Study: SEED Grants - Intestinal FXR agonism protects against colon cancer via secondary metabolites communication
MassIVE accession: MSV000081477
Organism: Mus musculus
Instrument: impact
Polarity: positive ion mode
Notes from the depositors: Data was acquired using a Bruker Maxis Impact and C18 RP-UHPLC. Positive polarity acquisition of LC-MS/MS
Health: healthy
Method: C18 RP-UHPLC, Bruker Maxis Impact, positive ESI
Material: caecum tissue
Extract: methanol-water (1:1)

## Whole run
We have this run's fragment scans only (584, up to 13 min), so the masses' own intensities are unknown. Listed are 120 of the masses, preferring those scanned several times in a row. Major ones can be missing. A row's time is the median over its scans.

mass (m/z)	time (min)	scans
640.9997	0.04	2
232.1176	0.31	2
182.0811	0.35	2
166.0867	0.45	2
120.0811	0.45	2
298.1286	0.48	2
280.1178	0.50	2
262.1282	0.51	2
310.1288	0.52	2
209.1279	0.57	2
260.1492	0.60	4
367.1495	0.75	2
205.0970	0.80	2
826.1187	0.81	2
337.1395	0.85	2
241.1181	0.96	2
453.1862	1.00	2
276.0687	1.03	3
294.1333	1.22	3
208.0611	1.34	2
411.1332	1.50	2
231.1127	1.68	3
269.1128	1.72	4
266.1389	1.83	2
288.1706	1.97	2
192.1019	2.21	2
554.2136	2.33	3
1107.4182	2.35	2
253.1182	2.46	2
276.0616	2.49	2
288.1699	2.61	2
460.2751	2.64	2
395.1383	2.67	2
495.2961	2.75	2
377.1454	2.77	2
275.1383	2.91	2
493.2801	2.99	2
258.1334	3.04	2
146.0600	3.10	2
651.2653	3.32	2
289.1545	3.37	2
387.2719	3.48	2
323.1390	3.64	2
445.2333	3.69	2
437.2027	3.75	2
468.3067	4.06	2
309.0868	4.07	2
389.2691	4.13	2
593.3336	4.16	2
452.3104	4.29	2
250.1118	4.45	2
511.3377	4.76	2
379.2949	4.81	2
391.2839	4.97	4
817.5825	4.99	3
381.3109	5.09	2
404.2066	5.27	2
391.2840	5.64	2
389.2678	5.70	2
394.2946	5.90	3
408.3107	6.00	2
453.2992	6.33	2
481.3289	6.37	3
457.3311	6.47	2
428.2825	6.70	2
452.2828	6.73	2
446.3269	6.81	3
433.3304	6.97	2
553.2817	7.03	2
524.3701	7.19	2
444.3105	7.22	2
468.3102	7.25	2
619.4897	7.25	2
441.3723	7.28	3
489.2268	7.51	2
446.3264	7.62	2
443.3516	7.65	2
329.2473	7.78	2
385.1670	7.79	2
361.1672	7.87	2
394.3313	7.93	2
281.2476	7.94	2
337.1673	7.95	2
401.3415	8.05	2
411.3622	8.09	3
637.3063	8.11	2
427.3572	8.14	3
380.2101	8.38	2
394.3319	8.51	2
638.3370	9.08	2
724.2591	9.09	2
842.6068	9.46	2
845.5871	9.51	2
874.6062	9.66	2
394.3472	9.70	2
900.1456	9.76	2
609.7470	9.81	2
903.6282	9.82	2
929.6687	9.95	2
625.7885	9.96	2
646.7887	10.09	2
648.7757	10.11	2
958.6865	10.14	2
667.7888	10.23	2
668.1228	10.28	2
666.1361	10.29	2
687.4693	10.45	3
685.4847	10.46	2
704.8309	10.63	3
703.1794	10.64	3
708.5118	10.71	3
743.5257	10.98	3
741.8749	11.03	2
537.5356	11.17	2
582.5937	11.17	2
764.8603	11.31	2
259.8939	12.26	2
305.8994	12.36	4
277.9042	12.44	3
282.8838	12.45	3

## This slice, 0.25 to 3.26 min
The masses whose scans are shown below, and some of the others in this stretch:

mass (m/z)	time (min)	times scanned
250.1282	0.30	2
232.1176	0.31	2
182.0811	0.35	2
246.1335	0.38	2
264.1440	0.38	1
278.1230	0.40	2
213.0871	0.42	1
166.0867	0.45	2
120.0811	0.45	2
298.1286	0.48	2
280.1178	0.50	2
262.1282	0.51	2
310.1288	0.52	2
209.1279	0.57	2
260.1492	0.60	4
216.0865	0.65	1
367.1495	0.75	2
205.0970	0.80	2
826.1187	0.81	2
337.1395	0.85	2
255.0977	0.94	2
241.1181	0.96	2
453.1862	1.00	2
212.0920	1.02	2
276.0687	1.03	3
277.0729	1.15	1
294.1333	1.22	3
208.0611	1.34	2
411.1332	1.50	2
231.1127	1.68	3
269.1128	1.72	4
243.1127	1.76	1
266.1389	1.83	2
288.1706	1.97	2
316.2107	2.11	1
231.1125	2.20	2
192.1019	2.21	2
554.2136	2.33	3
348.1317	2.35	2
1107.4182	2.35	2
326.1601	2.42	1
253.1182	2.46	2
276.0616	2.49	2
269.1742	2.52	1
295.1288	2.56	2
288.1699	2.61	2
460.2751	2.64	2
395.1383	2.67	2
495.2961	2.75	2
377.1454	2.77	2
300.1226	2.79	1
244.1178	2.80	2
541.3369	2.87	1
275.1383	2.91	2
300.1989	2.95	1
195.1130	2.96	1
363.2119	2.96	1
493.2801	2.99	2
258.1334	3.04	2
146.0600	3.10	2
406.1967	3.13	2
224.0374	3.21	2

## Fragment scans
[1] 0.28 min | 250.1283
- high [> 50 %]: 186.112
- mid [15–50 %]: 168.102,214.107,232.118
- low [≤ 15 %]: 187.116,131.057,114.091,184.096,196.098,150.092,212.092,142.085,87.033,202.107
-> Ion C10H20NO6+, likely [M+H]+ of C10H19NO6; structure open. (p = 0.98). Class: Carboxylic acids and derivatives.
Chance of each structure for C10H19NO6 [M+H]+:
- CC(C)C(NCC(=O)C(O)C(O)CO)C(=O)O, p=30%
- O=C(O)CCCCNCC1(O)OCC(O)C1O, p=8%
- other, p=62%
Assigned peaks:
- 114.091 C6H12NO+
- 150.092 C9H12NO+
- 168.102 C9H14NO2+
- 184.096 C9H14NO3+
- 186.112 C9H16NO3+
- 196.098 C10H14NO3+
- 202.107 C9H16NO4+
- 214.107 C10H16NO4+
- 232.118 C10H18NO5+

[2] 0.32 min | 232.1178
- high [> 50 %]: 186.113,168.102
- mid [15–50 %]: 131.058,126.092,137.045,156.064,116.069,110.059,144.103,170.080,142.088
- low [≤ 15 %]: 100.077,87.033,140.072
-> Comes out with scan 1, and the two masses fit one molecule, C10H19NO6, as [M+H]+ there and [M+H-H2O]+ here. That would make the ion C10H18NO5+.
Assigned peaks:
- 126.092 C7H12NO+
- 137.045 C4H9O5+
- 168.102 C9H14NO2+
- 170.080 C8H12NO3+
- 186.113 C9H16NO3+

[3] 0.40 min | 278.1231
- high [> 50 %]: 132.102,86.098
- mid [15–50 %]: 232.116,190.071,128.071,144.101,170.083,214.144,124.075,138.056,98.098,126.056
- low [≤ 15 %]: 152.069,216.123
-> The ion is C11H20NO7+. (p = 0.95).
Assigned peaks:
- 124.075 C7H10NO+
- 126.056 C6H8NO2+
- 128.071 C6H10NO2+
- 132.102 C6H14NO2+
- 138.056 C7H8NO2+
- 144.101 C7H14NO2+
- 190.071 C7H12NO5+
- 216.123 C10H18NO4+

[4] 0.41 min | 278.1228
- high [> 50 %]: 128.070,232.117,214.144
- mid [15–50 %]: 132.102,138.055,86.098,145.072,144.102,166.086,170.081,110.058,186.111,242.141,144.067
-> The ion is C11H20NO7+.

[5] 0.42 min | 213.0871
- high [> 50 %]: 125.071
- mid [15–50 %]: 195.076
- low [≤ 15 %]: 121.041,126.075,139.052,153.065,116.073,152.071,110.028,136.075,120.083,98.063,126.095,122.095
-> Ion C9H13N2O4+, likely [M+H]+ of C9H12N2O4; structure open. (p = 0.76).
Chance of each structure for C9H12N2O4 [M+H]+:
- O=C(O)CC1NC(=O)C2CCCN2C1=O, p=23%
- other, p=77%
Assigned peaks:
- 125.071 C6H9N2O+
- 153.065 C7H9N2O2+
- 195.076 C9H11N2O3+

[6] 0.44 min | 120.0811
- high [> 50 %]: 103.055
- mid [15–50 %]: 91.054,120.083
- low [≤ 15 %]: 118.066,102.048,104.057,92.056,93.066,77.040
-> The ion is C8H10N+. (p = 1.00).
Assigned peaks:
- 91.054 C7H7+
- 103.055 C8H7+

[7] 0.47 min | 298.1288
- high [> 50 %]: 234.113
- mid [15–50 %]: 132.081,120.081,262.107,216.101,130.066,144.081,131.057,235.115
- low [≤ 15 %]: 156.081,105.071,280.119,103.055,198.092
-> Ion C14H20NO6+, likely [M+H]+ of C14H19NO6; structure open. (p = 0.99).
Chance of each structure for C14H19NO6 [M+H]+:
- O=C(O)C(Cc1ccccc1)NCC1(O)OCC(O)C1O, p=28%
- O=CC(NC(Cc1ccccc1)C(=O)O)C(O)C(O)CO (in silico), p=5%
- O=C(O)C(Cc1ccccc1)N=CC(O)C(O)C(O)CO (in silico), p=3%
- other, p=64%
Assigned peaks:
- 103.055 C8H7+
- 105.071 C8H9+
- 120.081 C8H10N+
- 130.066 C9H8N+
- 132.081 C9H10N+
- 144.081 C10H10N+
- 156.081 C11H10N+
- 198.092 C13H12NO+
- 216.101 C13H14NO2+
- 234.113 C13H16NO3+
- 262.107 C14H16NO4+
- 280.119 C14H18NO5+

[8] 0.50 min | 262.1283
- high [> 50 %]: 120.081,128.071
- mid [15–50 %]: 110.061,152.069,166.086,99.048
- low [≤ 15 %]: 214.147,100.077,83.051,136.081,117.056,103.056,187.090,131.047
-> The ion is C11H20NO6+. (p = 0.94).
Chance of each structure:
- COC1OC(C)C(OC(C)=O)C(NC(C)=O)C1O as [M+H]+, p=5%
- COC1OC(C)C(NC(=O)C(O)CCO)C(O)C1O as [M+H-H2O]+, p=5%
- CCOCC12COC(O1)C(NC(C)=O)C(O)C2O as [M+H]+, p=4%
- other, p=86%
Assigned peaks:
- 110.061 C6H8NO+
- 120.081 C8H10N+
- 128.071 C6H10NO2+
- 166.086 C9H12NO2+

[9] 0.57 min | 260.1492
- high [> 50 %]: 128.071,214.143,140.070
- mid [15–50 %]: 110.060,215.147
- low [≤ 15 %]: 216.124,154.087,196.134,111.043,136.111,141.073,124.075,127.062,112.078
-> Ion C12H22NO5+, likely [M+H]+ of C12H21NO5; structure open. (p = 0.95).
Chance of each structure for C12H21NO5 [M+H]+:
- CC(=O)C(CCC(=O)O)NC(CC(C)C)C(=O)O (in silico), p=17%
- other, p=83%
Assigned peaks:
- 110.060 C6H8NO+
- 124.075 C7H10NO+
- 128.071 C6H10NO2+
- 140.070 C7H10NO2+
- 154.087 C8H12NO2+
- 214.143 C11H20NO3+
- 216.124 C10H18NO4+

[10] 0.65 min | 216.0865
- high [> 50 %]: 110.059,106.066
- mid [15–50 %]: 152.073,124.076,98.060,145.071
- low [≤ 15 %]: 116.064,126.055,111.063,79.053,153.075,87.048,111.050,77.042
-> Ion formula probably C9H14NO5+. (p = 0.66).
Chance of each structure for C9H13NO5 [M+H]+:
- 4-acetyl-3-(carboxymethyl)pyrrolidine-2-carboxylic acid, CC(=O)C1CNC(C(=O)O)C1CC(=O)O, p=17%
- other, p=83%
Assigned peaks:
- 98.060 C5H8NO+
- 106.066 C7H8N+
- 110.059 C6H8NO+
- 124.076 C7H10NO+
- 126.055 C6H8NO2+

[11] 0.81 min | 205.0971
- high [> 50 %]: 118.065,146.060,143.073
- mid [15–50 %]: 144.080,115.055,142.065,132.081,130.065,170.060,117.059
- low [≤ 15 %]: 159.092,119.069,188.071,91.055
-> [M+H]+ of Tryptophan (C11H12N2O2); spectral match. NC(Cc1c[nH]c2ccccc12)C(=O)O.
Assigned peaks:
- 115.055 C9H7+
- 118.065 C8H8N+ (*c1c[nH]c2ccccc12)
- 130.065 C9H8N+ indolylmethyl (quinolinium)
- 132.081 C9H10N+ (*Cc1c[nH]c2ccccc12)
- 142.065 C10H8N+
- 143.073 C10H9N+•
- 144.080 C10H10N+
- 146.060 C9H8NO+
- 159.092 C10H11N2+ tryptophan immonium
- 170.060 C11H8NO+
- 188.071 C11H10NO2+

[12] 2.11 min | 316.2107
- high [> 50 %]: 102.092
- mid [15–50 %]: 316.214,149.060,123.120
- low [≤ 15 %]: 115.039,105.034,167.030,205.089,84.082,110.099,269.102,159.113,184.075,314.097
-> Ion formula probably C16H30NO5+. A better scan would help confirm this. (p = 0.76).
Chance of each structure for C16H29NO5 [M+H]+:
- COC(=O)CCC(=O)OCCN1C(C)(C)CC(O)CC1(C)C, p=17%
- other, p=83%
Assigned peaks:
- 102.092 C5H12NO+
- 105.034 C7H5O+
- 115.039 C5H7O3+
- 149.060 C9H9O2+
- 316.214 precursor

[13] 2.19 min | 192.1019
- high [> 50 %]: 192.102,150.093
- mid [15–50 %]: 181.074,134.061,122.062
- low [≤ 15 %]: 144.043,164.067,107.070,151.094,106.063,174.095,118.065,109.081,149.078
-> The ion is C11H14NO2+. A better scan would help confirm this.

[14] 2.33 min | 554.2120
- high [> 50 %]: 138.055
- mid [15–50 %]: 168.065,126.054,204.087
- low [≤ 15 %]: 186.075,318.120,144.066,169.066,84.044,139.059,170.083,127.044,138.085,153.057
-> Fragments with one fitting formula: 144.066 C6H10NO3+, 138.055 C7H8NO2+. Formula: undetermined. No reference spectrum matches.

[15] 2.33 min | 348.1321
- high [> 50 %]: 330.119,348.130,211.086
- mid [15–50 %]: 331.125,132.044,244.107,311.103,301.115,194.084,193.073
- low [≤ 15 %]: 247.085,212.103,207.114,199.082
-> Mass differences fit C2H8NO4P to 207.114. Formula: undetermined. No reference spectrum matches.

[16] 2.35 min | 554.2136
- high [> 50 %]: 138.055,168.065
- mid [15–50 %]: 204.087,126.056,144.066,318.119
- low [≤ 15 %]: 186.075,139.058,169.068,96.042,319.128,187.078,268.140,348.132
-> Fragments with one fitting formula: 144.066 C6H10NO3+, 138.055 C7H8NO2+. Formula: undetermined. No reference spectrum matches.

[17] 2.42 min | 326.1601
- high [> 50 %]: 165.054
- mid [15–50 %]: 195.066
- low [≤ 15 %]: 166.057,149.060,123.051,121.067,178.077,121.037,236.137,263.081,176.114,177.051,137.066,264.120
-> Ion formula probably C16H24NO6+. (p = 0.54).
Assigned peaks:
- 149.060 C9H9O2+
- 165.054 C9H9O3+
- 195.066 C10H11O4+

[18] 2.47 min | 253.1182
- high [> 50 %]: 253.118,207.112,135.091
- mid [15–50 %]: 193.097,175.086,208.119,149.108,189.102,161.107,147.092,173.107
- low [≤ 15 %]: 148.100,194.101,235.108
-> The ion is C12H17N2O4+. (p = 0.99).
Assigned peaks:
- 135.091 C8H11N2+
- 147.092 C9H11N2+
- 148.100 C9H12N2+•
- 149.108 C9H13N2+
- 161.107 C10H13N2+
- 173.107 C11H13N2+
- 175.086 C10H11N2O+
- 189.102 C11H13N2O+
- 193.097 C10H13N2O2+
- 235.108 C12H15N2O3+
- 253.118 precursor

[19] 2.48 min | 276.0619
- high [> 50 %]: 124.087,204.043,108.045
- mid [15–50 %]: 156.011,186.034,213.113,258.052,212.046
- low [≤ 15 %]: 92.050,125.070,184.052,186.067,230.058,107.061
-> Ion formula probably C12H10N3O5+. A better scan would help confirm this.

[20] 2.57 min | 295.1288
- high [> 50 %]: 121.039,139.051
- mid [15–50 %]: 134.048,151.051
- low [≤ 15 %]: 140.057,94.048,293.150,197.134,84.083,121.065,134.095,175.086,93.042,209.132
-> Ion C14H19N2O5+, likely [M+H]+ of C14H18N2O5; structure open. (p = 0.78).
Assigned peaks:
- 121.039 C6H5N2O+
- 121.065 C8H9O+
- 134.048 C7H6N2O+•
- 139.051 C6H7N2O2+
- 151.051 C7H7N2O2+
- 175.086 C10H11N2O+

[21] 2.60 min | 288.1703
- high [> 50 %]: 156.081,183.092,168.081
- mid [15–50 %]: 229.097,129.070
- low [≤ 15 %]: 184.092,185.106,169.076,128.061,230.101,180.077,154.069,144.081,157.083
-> Ion formula probably C16H22N3O2+. (p = 0.62).
Assigned peaks:
- 129.070 C10H9+
- 144.081 C10H10N+
- 156.081 C11H10N+
- 168.081 C12H10N+
- 169.076 C11H9N2+
- 180.077 C8H10N3O2+
- 183.092 C12H11N2+
- 229.097 C13H13N2O2+

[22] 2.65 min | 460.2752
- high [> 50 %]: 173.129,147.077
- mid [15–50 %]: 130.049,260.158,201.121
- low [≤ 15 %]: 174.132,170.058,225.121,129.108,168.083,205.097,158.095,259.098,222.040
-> Ion formula probably C20H38N5O7+. A better scan would help confirm this. (p = 0.75).
Assigned peaks:
- 130.049 C5H8NO3+
- 147.077 C5H11N2O3+
- 173.129 C8H17N2O2+
- 205.097 C11H13N2O2+
- 222.040 C10H8NO5+

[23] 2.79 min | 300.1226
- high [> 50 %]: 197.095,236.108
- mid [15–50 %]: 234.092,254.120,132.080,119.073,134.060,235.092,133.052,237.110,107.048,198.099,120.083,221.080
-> The ion is C17H18NO4+. A better scan would help confirm this. (p = 0.95).
Assigned peaks:
- 107.048 C7H7O+
- 119.073 C8H9N+•
- 132.080 C9H10N+
- 133.052 C8H7NO+•
- 134.060 C8H8NO+
- 197.095 C14H13O+
- 234.092 C16H12NO+
- 236.108 C16H14NO+

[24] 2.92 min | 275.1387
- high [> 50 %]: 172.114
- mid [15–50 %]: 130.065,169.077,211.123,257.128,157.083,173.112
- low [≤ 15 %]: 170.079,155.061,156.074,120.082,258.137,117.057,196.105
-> Ion C15H19N2O3+, likely [M+H]+ of C15H18N2O3; structure open.

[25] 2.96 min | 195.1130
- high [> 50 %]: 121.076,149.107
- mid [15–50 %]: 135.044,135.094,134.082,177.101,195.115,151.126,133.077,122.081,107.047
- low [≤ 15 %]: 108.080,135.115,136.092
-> Ion C10H15N2O2+, likely [M+H]+ of C10H14N2O2; structure open. (p = 0.76).
Assigned peaks:
- 121.076 C7H9N2+
- 133.077 C8H9N2+
- 135.044 C8H7O2+
- 149.107 C9H13N2+
- 195.115 precursor

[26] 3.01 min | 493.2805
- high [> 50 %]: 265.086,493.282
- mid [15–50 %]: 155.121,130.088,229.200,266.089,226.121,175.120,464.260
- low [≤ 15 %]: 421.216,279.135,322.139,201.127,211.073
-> The ion is C28H37N4O4+. A better scan would help confirm this.

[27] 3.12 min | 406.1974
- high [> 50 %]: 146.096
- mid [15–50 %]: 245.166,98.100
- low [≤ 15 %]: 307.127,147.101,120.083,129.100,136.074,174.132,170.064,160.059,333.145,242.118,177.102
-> Ion formula probably C20H28N3O6+. (p = 0.62).
Assigned peaks:
- 146.096 C10H12N+
- 242.118 C15H16NO2+
- 333.145 C17H21N2O5+

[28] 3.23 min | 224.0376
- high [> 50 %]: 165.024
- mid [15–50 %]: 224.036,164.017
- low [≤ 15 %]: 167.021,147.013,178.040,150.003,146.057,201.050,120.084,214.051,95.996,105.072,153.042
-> Ion C10H10NO3S+, likely [M+H]+ of C10H9NO3S; structure open. (p = 0.80).
Assigned peaks:
- 164.017 C8H6NOS+
- 165.024 C8H7NOS+•
- 224.036 precursor

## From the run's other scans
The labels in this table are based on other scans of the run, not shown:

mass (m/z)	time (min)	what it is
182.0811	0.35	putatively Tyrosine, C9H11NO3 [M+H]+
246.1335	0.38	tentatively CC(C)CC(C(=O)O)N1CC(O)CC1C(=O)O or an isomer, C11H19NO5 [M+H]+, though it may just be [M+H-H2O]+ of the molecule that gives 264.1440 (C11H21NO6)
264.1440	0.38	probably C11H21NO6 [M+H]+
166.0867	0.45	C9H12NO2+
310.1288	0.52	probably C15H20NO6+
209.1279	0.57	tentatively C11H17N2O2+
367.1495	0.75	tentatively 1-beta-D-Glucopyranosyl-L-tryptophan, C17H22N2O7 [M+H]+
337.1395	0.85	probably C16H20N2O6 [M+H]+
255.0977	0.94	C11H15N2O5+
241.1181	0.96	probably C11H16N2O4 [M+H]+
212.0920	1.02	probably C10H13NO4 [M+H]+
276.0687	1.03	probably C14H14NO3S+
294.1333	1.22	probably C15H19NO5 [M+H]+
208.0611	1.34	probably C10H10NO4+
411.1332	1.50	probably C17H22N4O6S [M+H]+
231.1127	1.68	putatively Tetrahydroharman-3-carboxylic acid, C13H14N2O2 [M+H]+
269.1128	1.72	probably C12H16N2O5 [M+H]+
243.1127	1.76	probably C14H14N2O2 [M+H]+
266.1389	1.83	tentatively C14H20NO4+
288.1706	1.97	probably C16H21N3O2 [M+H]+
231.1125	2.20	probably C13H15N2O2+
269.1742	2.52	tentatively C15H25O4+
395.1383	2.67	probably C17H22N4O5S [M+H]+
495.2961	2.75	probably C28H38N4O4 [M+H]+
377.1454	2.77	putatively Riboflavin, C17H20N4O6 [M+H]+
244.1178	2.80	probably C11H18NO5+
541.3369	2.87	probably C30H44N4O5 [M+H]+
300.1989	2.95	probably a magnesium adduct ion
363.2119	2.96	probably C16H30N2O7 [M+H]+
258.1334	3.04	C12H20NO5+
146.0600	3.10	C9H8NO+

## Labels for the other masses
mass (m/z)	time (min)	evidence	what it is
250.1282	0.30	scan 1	probably C10H19NO6 [M+H]+
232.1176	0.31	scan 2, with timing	probably [M+H-H2O]+ of the molecule that gives 250.1282 (C10H19NO6)
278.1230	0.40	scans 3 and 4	C11H20NO7+
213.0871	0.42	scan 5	probably C9H12N2O4 [M+H]+
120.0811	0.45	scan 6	C8H10N+
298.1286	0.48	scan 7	probably C14H19NO6 [M+H]+
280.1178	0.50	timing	probably [M+H-H2O]+ of the molecule that gives 298.1286 (C14H19NO6)
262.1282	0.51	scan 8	C11H20NO6+
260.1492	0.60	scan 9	probably C12H21NO5 [M+H]+
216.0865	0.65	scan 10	tentatively C9H14NO5+
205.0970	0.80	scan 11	putatively Tryptophan, C11H12N2O2 [M+H]+
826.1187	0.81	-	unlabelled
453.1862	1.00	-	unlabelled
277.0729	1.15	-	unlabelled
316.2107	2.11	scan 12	tentatively C16H30NO5+
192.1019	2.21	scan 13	probably C11H14NO2+
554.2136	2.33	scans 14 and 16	unlabelled
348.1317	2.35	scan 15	unlabelled
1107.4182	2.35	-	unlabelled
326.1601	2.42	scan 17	tentatively C16H24NO6+
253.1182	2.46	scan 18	C12H17N2O4+
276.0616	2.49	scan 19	tentatively C12H10N3O5+
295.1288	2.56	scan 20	probably C14H18N2O5 [M+H]+
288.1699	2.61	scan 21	tentatively C16H22N3O2+
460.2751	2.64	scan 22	tentatively C20H38N5O7+
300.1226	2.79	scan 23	probably C17H18NO4+
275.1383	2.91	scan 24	probably C15H18N2O3 [M+H]+
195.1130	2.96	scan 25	probably C10H14N2O2 [M+H]+
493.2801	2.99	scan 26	probably C28H37N4O4+
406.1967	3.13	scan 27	tentatively C20H28N3O6+
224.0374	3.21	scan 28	probably C10H9NO3S [M+H]+

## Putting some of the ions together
- At 0.30 min, 2 masses probably come from one molecule, C10H19NO6: 250.1282 [M+H]+ and 232.1176 [M+H-H2O]+.
- At 0.48 min, 2 masses probably come from one molecule, C14H19NO6: 298.1286 [M+H]+ and 280.1178 [M+H-H2O]+.